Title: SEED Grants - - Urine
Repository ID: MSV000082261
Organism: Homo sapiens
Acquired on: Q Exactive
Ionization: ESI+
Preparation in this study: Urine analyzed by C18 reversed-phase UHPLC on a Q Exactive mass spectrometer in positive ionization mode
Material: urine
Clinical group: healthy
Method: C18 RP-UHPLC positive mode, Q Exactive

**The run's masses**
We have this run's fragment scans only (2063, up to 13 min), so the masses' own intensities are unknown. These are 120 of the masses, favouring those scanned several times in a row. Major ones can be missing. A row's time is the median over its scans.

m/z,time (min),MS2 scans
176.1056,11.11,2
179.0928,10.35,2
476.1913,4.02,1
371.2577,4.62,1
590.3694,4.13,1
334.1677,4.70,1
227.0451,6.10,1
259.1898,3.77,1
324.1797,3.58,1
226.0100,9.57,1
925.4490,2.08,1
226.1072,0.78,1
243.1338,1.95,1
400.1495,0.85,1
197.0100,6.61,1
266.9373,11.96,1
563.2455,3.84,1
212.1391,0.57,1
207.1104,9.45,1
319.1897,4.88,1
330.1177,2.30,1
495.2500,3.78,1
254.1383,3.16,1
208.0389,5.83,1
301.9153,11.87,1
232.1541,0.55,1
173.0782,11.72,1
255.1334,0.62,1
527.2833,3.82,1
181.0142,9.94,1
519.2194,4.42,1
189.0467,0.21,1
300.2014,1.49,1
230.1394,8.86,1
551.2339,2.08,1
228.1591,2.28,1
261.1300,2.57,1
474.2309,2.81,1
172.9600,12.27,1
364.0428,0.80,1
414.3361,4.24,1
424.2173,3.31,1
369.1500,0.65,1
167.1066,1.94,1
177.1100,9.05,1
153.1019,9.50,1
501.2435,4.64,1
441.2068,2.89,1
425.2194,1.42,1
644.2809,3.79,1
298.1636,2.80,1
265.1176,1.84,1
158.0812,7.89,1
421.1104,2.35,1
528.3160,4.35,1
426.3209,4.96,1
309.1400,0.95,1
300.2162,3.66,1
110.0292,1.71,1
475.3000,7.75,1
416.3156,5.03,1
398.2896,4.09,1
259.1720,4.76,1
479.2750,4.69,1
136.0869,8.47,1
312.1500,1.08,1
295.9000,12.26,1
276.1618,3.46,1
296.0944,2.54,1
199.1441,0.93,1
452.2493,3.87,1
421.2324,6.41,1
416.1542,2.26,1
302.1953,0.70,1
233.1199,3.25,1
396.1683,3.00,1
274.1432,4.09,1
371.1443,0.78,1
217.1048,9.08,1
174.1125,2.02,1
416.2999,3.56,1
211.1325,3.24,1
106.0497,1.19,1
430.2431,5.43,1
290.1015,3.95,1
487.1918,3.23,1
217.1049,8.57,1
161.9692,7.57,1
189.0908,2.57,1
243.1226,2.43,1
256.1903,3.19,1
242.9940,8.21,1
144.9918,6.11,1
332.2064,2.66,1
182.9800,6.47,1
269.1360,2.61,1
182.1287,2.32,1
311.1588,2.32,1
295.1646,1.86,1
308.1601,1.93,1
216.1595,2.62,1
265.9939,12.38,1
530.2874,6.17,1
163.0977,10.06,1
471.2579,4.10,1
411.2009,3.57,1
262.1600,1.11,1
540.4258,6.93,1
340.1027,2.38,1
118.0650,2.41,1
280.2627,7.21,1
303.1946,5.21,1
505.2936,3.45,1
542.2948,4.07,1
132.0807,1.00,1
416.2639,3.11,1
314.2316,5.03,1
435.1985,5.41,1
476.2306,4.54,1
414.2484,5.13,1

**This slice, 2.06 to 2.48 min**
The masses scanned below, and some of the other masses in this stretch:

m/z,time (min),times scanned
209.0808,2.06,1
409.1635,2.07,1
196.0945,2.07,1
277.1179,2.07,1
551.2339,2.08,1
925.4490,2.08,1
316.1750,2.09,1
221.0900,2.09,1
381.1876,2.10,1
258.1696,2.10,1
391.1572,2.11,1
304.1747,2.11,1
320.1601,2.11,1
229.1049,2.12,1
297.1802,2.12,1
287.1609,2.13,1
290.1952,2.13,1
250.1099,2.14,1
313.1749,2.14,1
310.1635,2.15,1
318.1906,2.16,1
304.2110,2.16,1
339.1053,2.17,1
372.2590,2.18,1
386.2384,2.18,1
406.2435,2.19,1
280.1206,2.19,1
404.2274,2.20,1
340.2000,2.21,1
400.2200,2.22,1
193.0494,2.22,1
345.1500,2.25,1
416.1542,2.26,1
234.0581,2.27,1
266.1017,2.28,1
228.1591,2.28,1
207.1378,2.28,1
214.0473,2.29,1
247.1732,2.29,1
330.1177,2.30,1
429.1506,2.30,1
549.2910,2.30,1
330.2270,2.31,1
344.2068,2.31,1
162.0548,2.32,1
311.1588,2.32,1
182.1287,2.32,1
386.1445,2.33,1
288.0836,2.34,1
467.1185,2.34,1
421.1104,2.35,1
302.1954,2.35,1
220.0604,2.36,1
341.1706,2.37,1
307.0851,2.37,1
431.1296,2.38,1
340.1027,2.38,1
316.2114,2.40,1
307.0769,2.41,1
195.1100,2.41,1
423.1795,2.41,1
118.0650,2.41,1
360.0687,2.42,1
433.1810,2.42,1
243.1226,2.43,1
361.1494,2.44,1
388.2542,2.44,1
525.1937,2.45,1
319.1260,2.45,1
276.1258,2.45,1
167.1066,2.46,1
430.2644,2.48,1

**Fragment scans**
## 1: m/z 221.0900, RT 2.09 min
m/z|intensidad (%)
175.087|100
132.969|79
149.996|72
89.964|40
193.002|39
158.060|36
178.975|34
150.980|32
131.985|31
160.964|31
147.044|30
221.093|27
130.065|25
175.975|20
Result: Unassigned.

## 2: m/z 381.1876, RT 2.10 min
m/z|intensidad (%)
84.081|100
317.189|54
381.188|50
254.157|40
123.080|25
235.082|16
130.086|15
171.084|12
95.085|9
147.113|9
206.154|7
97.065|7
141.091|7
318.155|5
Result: Low-mass fragments fit 147.113 C6H15N2O2+, 141.091 C8H13O2+, 130.086 C6H12NO2+, 123.080 C8H11O+, 97.065 C6H9O+, 95.085 C7H11+, 84.081 C5H10N+. Possible markers: 84.081 (lysine or pipecolate immonium). Tentative formulas, best first: C16H33N2O4S2+ 0.33.

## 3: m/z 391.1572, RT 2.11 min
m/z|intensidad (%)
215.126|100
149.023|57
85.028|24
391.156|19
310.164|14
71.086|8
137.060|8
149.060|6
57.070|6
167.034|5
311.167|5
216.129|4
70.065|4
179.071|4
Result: C15H28NaO10+; most likely C15H28O10 as [M+Na]+. No structure assigned. Another ion of the same compound would help confirm this. Confidence 0.75.
Annotated peaks:
- 57.070: C4H9+
- 71.086: C5H11+
- 85.028: C4H5O2+
- 137.060: C8H9O2+
- 149.023: C8H5O3+
- 149.060: C9H9O2+
- 167.034: C8H7O4+
- 215.126: C9H20NaO4+
- 391.156: C15H28NaO10+ (precursor)

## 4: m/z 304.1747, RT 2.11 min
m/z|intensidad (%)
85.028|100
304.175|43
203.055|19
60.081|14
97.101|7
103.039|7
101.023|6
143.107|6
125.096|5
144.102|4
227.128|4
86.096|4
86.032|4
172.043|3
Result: [M+H]+ of CAR 7:1;O2, C14H25NO6 (rule-based lipid annotation).
Annotated peaks:
- 60.081: C3H10N+
- 85.028: C4H5O2+
- 97.101: C7H13+
- 101.023: C4H5O3+
- 103.039: C4H7O3+
- 125.096: C8H13O+
- 143.107: C8H15O2+
- 144.102: C7H14NO2+
- 203.055: C8H11O6+
- 227.128: C12H19O4+ (loss of C2H7NO2)
- 304.175: C14H26NO6+ (precursor)

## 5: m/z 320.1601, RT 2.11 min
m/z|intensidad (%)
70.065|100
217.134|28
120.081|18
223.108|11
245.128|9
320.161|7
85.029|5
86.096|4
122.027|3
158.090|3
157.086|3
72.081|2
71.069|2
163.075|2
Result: Likely Pro-Phe-Gly, O=C(O)CNC(=O)C(Cc1ccccc1)NC(=O)C1CCCN1 or a close isomer (C16H21N3O4, [M+H]+). Confidence 0.77. Likely class: Polypeptides.
Annotated peaks:
- 70.065: C4H8N+
- 85.029: C4H5O2+
- 86.096: C5H12N+
- 120.081: C8H10N+
- 217.134: C13H17N2O+
- 223.108: C11H15N2O3+ (loss of C5H7NO)
- 245.128: C14H17N2O2+ (loss of C2H5NO2)
- 320.161: C16H22N3O4+ (precursor)

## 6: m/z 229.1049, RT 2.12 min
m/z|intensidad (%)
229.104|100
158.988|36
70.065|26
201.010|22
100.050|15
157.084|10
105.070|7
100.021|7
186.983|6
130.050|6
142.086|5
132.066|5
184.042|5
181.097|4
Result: Low-mass fragments fit 105.070 C8H9+, 100.050 C3H6N3O+, 70.065 C4H8N+. Possible markers: 70.065 (proline immonium).

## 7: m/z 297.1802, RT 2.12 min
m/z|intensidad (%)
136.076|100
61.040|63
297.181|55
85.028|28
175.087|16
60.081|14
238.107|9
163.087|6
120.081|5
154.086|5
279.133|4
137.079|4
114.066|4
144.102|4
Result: Low-mass fragments fit 136.076 C8H10NO+, 120.081 C8H10N+, 85.028 C4H5O2+, 60.081 C3H10N+. Possible markers: 136.076 (tyrosine immonium), 85.028 (the acylcarnitine marker). Tentative formulas, best first: C15H25N2O4+ 0.41.

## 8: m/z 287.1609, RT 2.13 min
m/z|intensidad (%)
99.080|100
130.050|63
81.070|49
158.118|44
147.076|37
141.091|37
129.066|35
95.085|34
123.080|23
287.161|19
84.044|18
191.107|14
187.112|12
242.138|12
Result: C13H23N2O5+; most likely C13H22N2O5 as [M+H]+. No structure assigned. Confidence 0.78.
Annotated peaks:
- 81.070: C6H9+
- 84.044: C4H6NO+
- 95.085: C7H11+
- 99.080: C6H11O+
- 123.080: C8H11O+
- 129.066: C5H9N2O2+
- 130.050: C5H8NO3+
- 141.091: C8H13O2+
- 147.076: C5H11N2O3+
- 158.118: C8H16NO2+
- 191.107: C12H15O2+
- 242.138: C12H20NO4+ (loss of CH3NO)
- 287.161: C13H23N2O5+ (precursor)

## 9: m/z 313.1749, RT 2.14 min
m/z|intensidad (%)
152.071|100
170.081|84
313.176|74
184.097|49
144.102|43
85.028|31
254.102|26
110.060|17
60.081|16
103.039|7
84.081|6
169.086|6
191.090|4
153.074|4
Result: Losses from the precursor: C3H9N to 254.102. Low-mass fragments fit 170.081 C8H12NO3+, 169.086 C9H13O3+, 152.071 C8H10NO2+, 144.102 C7H14NO2+, 110.060 C6H8NO+, 103.039 C4H7O3+, 85.028 C4H5O2+, 84.081 C5H10N+, 60.081 C3H10N+. Possible markers: 85.028 (the acylcarnitine marker). Tentative formulas, best first: C15H25N2O5+ 0.50.

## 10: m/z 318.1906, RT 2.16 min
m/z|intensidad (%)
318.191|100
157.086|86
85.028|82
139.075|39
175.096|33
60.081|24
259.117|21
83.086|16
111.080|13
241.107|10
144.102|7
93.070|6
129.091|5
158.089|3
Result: Tentatively the lipid CAR 8:1;O2 (C15H27NO6, [M+H]+). Confidence 0.53.
Annotated peaks:
- 60.081: C3H10N+
- 83.086: C6H11+
- 85.028: C4H5O2+
- 93.070: C7H9+
- 111.080: C7H11O+
- 129.091: C7H13O2+
- 139.075: C8H11O2+
- 144.102: C7H14NO2+
- 157.086: C8H13O3+
- 175.096: C8H15O4+
- 241.107: C12H17O5+
- 259.117: C12H19O6+ (loss of C3H9N)
- 318.191: C15H28NO6+ (precursor)

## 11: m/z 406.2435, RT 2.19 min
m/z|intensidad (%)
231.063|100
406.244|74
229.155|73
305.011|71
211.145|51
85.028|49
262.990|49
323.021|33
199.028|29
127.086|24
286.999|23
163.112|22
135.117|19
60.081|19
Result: Low-mass fragments fit 163.112 C11H15O+, 135.117 C10H15+, 127.086 C6H11N2O+, 85.028 C4H5O2+, 60.081 C3H10N+. Possible markers: 85.028 (the acylcarnitine marker).

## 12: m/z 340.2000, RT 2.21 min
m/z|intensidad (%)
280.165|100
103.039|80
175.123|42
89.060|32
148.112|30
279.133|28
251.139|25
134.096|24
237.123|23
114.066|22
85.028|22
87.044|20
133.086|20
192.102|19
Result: Low-mass fragments fit 148.112 C10H14N+, 134.096 C9H12N+, 133.086 C6H13O3+, 114.066 C4H8N3O+, 103.039 C4H7O3+, 89.060 C4H9O2+, 87.044 C4H7O2+, 85.028 C4H5O2+. Possible markers: 133.086 (polyethylene glycol unit), 89.060 (polyethylene glycol unit).

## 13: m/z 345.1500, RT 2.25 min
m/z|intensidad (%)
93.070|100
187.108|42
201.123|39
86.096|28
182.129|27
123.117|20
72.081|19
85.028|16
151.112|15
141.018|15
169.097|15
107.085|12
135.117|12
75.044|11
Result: Low-mass fragments fit 151.112 C10H15O+, 141.018 C6H5O4+, 135.117 C10H15+, 123.117 C9H15+, 107.085 C8H11+, 93.070 C7H9+, 86.096 C5H12N+, 85.028 C4H5O2+, 75.044 C3H7O2+, 72.081 C4H10N+. Possible markers: 86.096 (leucine or isoleucine immonium).

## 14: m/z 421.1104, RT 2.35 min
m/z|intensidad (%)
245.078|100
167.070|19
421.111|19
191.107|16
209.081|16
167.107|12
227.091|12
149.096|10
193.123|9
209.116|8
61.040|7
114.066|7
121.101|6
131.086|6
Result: C18H22NaO10+; most likely C18H22O10 as [M+Na]+. No structure assigned. Confidence 0.81.
Annotated peaks:
- 121.101: C9H13+
- 131.086: C10H11+
- 149.096: C10H13O+
- 167.070: C9H11O3+
- 167.107: C10H15O2+
- 191.107: C12H15O2+
- 193.123: C12H17O2+
- 209.081: C11H13O4+
- 209.116: C12H17O3+
- 227.091: C11H15O5+
- 245.078: C12H14NaO4+
- 421.111: C18H22NaO10+ (precursor)

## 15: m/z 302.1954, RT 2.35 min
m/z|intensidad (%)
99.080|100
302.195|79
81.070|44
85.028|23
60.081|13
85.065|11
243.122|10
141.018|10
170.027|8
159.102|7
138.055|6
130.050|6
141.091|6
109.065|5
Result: C15H28NO5+; most likely C15H27NO5 as [M+H]+. No structure assigned. Confidence 0.85.
Annotated peaks:
- 60.081: C3H10N+
- 81.070: C6H9+
- 85.028: C4H5O2+
- 85.065: C5H9O+
- 99.080: C6H11O+
- 109.065: C7H9O+
- 130.050: C5H8NO3+
- 138.055: C7H8NO2+
- 141.018: C6H5O4+
- 141.091: C8H13O2+
- 159.102: C8H15O3+
- 243.122: C12H19O5+ (loss of C3H9N)
- 302.195: C15H28NO5+ (precursor)

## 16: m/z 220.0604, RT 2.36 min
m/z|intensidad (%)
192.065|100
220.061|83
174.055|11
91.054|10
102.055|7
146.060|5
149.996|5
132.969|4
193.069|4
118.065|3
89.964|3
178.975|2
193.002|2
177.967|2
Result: Tentatively 4-hydroxy-8-methoxyquinoline-2-carboxylic acid, COc1cccc2c(O)cc(C(=O)O)nc12 (C11H9NO4, [M+H]+). Confidence 0.54.
Annotated peaks:
- 91.054: C7H7+
- 146.060: C9H8NO+ (loss of C2H2O3)
- 174.055: C10H8NO2+ (loss of CH2O2)
- 192.065: C10H10NO3+ (loss of CO)
- 220.061: C11H10NO4+ (precursor)
Chance of each structure for C11H9NO4 [M+H]+:
- 4-hydroxy-8-methoxyquinoline-2-carboxylic acid, COc1cccc2c(O)cc(C(=O)O)nc12 (0.54)
- none of these (0.46)

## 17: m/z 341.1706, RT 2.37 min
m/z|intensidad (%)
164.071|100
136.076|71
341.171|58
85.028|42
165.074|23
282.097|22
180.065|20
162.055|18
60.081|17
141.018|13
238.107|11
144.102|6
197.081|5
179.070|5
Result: Best ion formula, uncertain: C16H25N2O6+. Confidence 0.66.
Annotated peaks:
- 60.081: C3H10N+
- 85.028: C4H5O2+
- 136.076: C8H10NO+
- 141.018: C6H5O4+
- 144.102: C7H14NO2+
- 162.055: C9H8NO2+
- 164.071: C9H10NO2+
- 179.070: C10H11O3+
- 180.065: C9H10NO3+
- 197.081: C10H13O4+
- 238.107: C12H16NO4+
- 282.097: C13H16NO6+ (loss of C3H9N)
- 341.171: C16H25N2O6+ (precursor)

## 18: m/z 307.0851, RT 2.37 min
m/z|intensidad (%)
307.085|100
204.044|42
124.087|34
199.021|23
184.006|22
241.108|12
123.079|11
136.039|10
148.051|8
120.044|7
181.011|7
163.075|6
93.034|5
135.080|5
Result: Tentatively Cc1cc(C)nc(NS(=O)(=O)c2ccc(NC=O)cc2)n1 (C13H14N4O3S, [M+H]+). Confidence 0.69. Likely class: Benzene and substituted derivatives.
Annotated peaks:
- 93.034: C6H5O+
- 120.044: C7H6NO+
- 123.079: C6H9N3+•
- 124.087: C6H10N3+
- 135.080: C9H11O+
- 136.039: C7H6NO2+
- 148.051: C7H6N3O+
- 163.075: C10H11O2+
- 184.006: C7H6NO3S+
- 204.044: C6H10N3O3S+
- 241.108: C13H13N4O+ (loss of H2O2S)
- 307.085: C13H15N4O3S+ (precursor)
Chance of each structure for C13H14N4O3S [M+H]+:
- Cc1cc(C)nc(NS(=O)(=O)c2ccc(NC=O)cc2)n1 (0.69)
- none of these (0.31)

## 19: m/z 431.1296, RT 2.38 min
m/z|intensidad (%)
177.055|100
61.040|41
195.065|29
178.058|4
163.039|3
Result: Tentative formulas, best first: C17H23N2O11+ 0.70. The first would be C17H22N2O11 as [M+H]+. Assuming C17H23N2O11+: peaks explained: 195.065 C10H11O4+, 177.055 C10H9O3+.

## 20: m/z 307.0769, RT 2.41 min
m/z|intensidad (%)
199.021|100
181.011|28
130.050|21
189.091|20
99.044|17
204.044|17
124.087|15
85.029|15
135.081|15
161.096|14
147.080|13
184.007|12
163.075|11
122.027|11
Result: Low-mass fragments fit 135.081 C9H11O+, 130.050 C5H8NO3+, 99.044 C5H7O2+, 85.029 C4H5O2+.

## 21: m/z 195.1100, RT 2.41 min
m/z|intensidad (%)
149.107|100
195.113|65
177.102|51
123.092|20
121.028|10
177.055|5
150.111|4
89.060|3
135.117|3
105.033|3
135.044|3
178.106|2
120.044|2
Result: C10H15N2O2+; most likely C10H14N2O2 as [M+H]+. No structure assigned. Confidence 0.89.
Annotated peaks:
- 121.028: C7H5O2+ (loss of C3H10N2)
- 123.092: C7H11N2+ (loss of C3H4O2)
- 149.107: C9H13N2+ (loss of CH2O2)
- 177.102: C10H13N2O+ (loss of H2O)
- 195.113: C10H15N2O2+ (precursor)

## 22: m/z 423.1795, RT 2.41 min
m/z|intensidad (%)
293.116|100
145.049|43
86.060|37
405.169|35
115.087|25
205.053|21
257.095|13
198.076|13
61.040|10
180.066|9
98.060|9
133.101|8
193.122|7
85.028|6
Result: Tentatively CC(C)(CO)C(O)C(=O)NCCC(=O)NCCSC(=O)CC(O)CCC(=O)O (C17H30N2O8S, [M+H]+). Confidence 0.66.
Annotated peaks:
- 85.028: C4H5O2+
- 86.060: C4H8NO+
- 98.060: C5H8NO+
- 115.087: C5H11N2O+
- 133.101: C10H13+
- 145.049: C6H9O4+
- 180.066: C9H10NO3+
- 193.122: C12H17O2+
- 198.076: C9H12NO4+
- 205.053: C8H13O4S+
- 257.095: C11H17N2O3S+
- 293.116: C11H21N2O5S+
- 405.169: C17H29N2O7S+ (loss of H2O)
Chance of each structure for C17H30N2O8S [M+H]+:
- CC(C)(CO)C(O)C(=O)NCCC(=O)NCCSC(=O)CC(O)CCC(=O)O (0.66)
- none of these (0.34)

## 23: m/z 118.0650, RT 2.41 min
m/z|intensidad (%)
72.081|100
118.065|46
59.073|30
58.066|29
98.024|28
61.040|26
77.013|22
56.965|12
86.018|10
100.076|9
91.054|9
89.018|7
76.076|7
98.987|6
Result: Best ion formula, uncertain: C8H8N+.

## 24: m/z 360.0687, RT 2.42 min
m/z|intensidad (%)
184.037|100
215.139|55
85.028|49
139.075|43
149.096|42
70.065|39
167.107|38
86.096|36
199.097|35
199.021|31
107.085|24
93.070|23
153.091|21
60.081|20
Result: C15H15NNaO8+; most likely C15H15NO8 as [M+Na]+. No structure assigned. Confidence 0.84.
Annotated peaks:
- 60.081: C3H10N+
- 70.065: C4H8N+
- 85.028: C4H5O2+
- 93.070: C7H9+
- 107.085: C8H11+
- 139.075: C8H11O2+
- 149.096: C10H13O+
- 153.091: C9H13O2+
- 184.037: C9H7NNaO2+
- 199.021: C6H8NaO6+

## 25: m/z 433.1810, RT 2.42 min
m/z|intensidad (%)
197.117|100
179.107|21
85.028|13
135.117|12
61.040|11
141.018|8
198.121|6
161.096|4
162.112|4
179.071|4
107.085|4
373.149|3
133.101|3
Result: Tentative formulas, best first: C18H29N2O10+ 0.77. Assuming C18H29N2O10+: peaks explained: 197.117 C11H17O3+, 179.107 C11H15O2+, 161.096 C11H13O+, 141.018 C6H5O4+, 135.117 C10H15+, 85.028 C4H5O2+.

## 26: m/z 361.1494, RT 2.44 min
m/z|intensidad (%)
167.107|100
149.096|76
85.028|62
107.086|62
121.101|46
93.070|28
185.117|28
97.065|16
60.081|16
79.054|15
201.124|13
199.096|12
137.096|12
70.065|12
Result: Losses from the precursor: C6H10O5 to 199.096, C6H8O6 to 185.117. Low-mass fragments fit 149.096 C10H13O+, 137.096 C9H13O+, 121.101 C9H13+, 107.086 C8H11+, 97.065 C6H9O+, 93.070 C7H9+, 85.028 C4H5O2+, 79.054 C6H7+, 70.065 C4H8N+, 60.081 C3H10N+. Possible markers: 85.028 (the acylcarnitine marker).

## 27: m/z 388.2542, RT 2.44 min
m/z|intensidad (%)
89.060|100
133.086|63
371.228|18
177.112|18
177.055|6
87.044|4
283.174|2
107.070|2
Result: [M+NH4]+ of C16H34O9, probably Octaethylene glycol, OCCOCCOCCOCCOCCOCCOCCOCCO. Confidence 0.90. Likely class: Organooxygen compounds.
Annotated peaks:
- 89.060: C4H9O2+
- 133.086: C6H13O3+
- 177.055: C10H9O3+
- 177.112: C8H17O4+
- 371.228: C16H35O9+ (loss of NH3)
Chance of each structure for C16H34O9 [M+NH4]+:
- Octaethylene glycol, OCCOCCOCCOCCOCCOCCOCCOCCO (0.90)
- none of these (0.10)

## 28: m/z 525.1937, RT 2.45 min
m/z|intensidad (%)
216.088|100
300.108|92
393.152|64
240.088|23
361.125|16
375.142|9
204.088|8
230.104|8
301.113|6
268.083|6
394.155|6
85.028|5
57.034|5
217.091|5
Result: Tentatively COC(=O)NC(C(=O)OC)C(O)Cc1c(C)nc2n(C)c3c(ncn3C3OC(CO)C(O)C3O)c(=O)n12 (C21H28N6O10, [M+H]+). Confidence 0.59. Likely class: Purine nucleosides.
Annotated peaks:
- 57.034: C3H5O+
- 85.028: C4H5O2+
- 204.088: C9H10N5O+
- 216.088: C10H10N5O+
- 230.104: C11H12N5O+
- 240.088: C12H10N5O+
- 393.152: C16H21N6O6+
Chance of each structure for C21H28N6O10 [M+H]+:
- COC(=O)NC(C(=O)OC)C(O)Cc1c(C)nc2n(C)c3c(ncn3C3OC(CO)C(O)C3O)c(=O)n12 (0.59)
- none of these (0.41)

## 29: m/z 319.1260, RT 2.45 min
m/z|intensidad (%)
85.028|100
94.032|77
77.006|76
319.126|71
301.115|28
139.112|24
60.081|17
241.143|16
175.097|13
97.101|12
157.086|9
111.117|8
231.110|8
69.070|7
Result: C14H20N2NaO5+; most likely C14H20N2O5 as [M+Na]+. No structure assigned. This scan alone may not settle the call. Confidence 0.86.
Annotated peaks:
- 60.081: C3H10N+
- 69.070: C5H9+
- 85.028: C4H5O2+
- 97.101: C7H13+
- 111.117: C8H15+
- 139.112: C9H15O+
- 157.086: C8H13O3+
- 175.097: C8H15O4+
- 231.110: C11H16N2NaO2+ (loss of C3H4O3)
- 301.115: C14H18N2NaO4+ (loss of H2O)
- 319.126: C14H20N2NaO5+ (precursor)
Chance of each structure for C14H20N2O5 [M+Na]+:
- CC(=O)NC(CCCCn1c(C=O)ccc1CO)C(=O)O (in silico) (0.16)
- CC=CC1CC(C(=O)O)N2C(=O)CC(O)C(NC(C)=O)C12 (0.05)
- none of these (0.79)

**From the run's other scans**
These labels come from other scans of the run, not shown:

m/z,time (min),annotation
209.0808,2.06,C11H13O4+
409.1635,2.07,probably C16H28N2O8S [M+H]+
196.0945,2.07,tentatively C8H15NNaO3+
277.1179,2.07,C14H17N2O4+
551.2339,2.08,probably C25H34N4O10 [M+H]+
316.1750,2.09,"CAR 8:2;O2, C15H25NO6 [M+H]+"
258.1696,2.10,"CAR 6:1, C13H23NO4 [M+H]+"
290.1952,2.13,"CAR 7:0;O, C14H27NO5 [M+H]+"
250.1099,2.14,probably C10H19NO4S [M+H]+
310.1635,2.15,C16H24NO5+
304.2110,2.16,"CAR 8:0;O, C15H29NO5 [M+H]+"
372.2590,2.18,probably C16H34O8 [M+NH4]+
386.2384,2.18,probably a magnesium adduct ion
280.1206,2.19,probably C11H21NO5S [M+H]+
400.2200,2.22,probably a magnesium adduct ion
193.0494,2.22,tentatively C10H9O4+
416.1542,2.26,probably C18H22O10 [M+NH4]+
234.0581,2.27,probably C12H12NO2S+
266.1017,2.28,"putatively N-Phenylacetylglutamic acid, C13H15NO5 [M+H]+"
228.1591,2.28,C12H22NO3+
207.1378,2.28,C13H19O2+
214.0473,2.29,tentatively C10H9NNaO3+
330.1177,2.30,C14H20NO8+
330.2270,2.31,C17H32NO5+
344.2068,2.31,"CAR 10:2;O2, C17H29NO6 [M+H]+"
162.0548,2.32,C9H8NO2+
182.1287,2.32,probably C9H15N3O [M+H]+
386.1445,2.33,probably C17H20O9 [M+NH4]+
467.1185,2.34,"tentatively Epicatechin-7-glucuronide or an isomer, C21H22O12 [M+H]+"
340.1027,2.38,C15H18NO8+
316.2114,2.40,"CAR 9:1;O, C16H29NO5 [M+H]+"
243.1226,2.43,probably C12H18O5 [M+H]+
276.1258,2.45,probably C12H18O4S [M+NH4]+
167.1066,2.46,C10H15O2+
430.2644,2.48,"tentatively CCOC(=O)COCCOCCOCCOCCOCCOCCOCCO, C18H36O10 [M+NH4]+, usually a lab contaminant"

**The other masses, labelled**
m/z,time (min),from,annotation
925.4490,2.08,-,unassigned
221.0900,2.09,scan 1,unassigned
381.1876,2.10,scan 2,unassigned
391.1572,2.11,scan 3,probably C15H28O10 [M+Na]+
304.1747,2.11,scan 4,"CAR 7:1;O2, C14H25NO6 [M+H]+"
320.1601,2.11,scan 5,"likely Pro-Phe-Gly or an isomer, C16H21N3O4 [M+H]+"
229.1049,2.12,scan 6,unassigned
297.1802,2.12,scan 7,unassigned
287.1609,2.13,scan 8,probably C13H22N2O5 [M+H]+
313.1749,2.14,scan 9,unassigned
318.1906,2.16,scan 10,"tentatively CAR 8:1;O2, C15H27NO6 [M+H]+"
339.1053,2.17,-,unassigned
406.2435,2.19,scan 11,unassigned
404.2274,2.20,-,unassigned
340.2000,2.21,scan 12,unassigned
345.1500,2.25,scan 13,unassigned
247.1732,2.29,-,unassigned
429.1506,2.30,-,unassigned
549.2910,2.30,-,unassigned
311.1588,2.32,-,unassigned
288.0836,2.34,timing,probably [M+Na]+ of the molecule that gives 266.1017 (putatively N-Phenylacetylglutamic acid)
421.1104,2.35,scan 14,probably C18H22O10 [M+Na]+
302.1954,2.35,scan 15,probably C15H27NO5 [M+H]+
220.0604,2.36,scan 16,"tentatively 4-hydroxy-8-methoxyquinoline-2-carboxylic acid, C11H9NO4 [M+H]+"
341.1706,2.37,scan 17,tentatively C16H25N2O6+
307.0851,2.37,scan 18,"tentatively Cc1cc(C)nc(NS(=O)(=O)c2ccc(NC=O)cc2)n1, C13H14N4O3S [M+H]+"
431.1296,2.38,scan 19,unassigned
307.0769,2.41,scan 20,unassigned
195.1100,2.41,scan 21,probably C10H14N2O2 [M+H]+
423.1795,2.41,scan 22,"tentatively CC(C)(CO)C(O)C(=O)NCCC(=O)NCCSC(=O)CC(O)CCC(=O)O, C17H30N2O8S [M+H]+"
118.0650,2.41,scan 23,tentatively C8H8N+
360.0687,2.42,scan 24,probably C15H15NO8 [M+Na]+
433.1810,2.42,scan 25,unassigned
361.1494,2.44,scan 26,unassigned
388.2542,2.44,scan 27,"likely Octaethylene glycol, C16H34O9 [M+NH4]+, usually a lab contaminant"
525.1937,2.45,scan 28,"tentatively COC(=O)NC(C(=O)OC)C(O)Cc1c(C)nc2n(C)c3c(ncn3C3OC(CO)C(O)C3O)c(=O)n12, C21H28N6O10 [M+H]+"
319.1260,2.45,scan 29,probably C14H20N2O5 [M+Na]+

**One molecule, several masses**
- At 2.28 min, 2 masses probably come from one molecule, putatively N-Phenylacetylglutamic acid (C13H15NO5): 266.1017 [M+H]+ and 288.0836 [M+Na]+.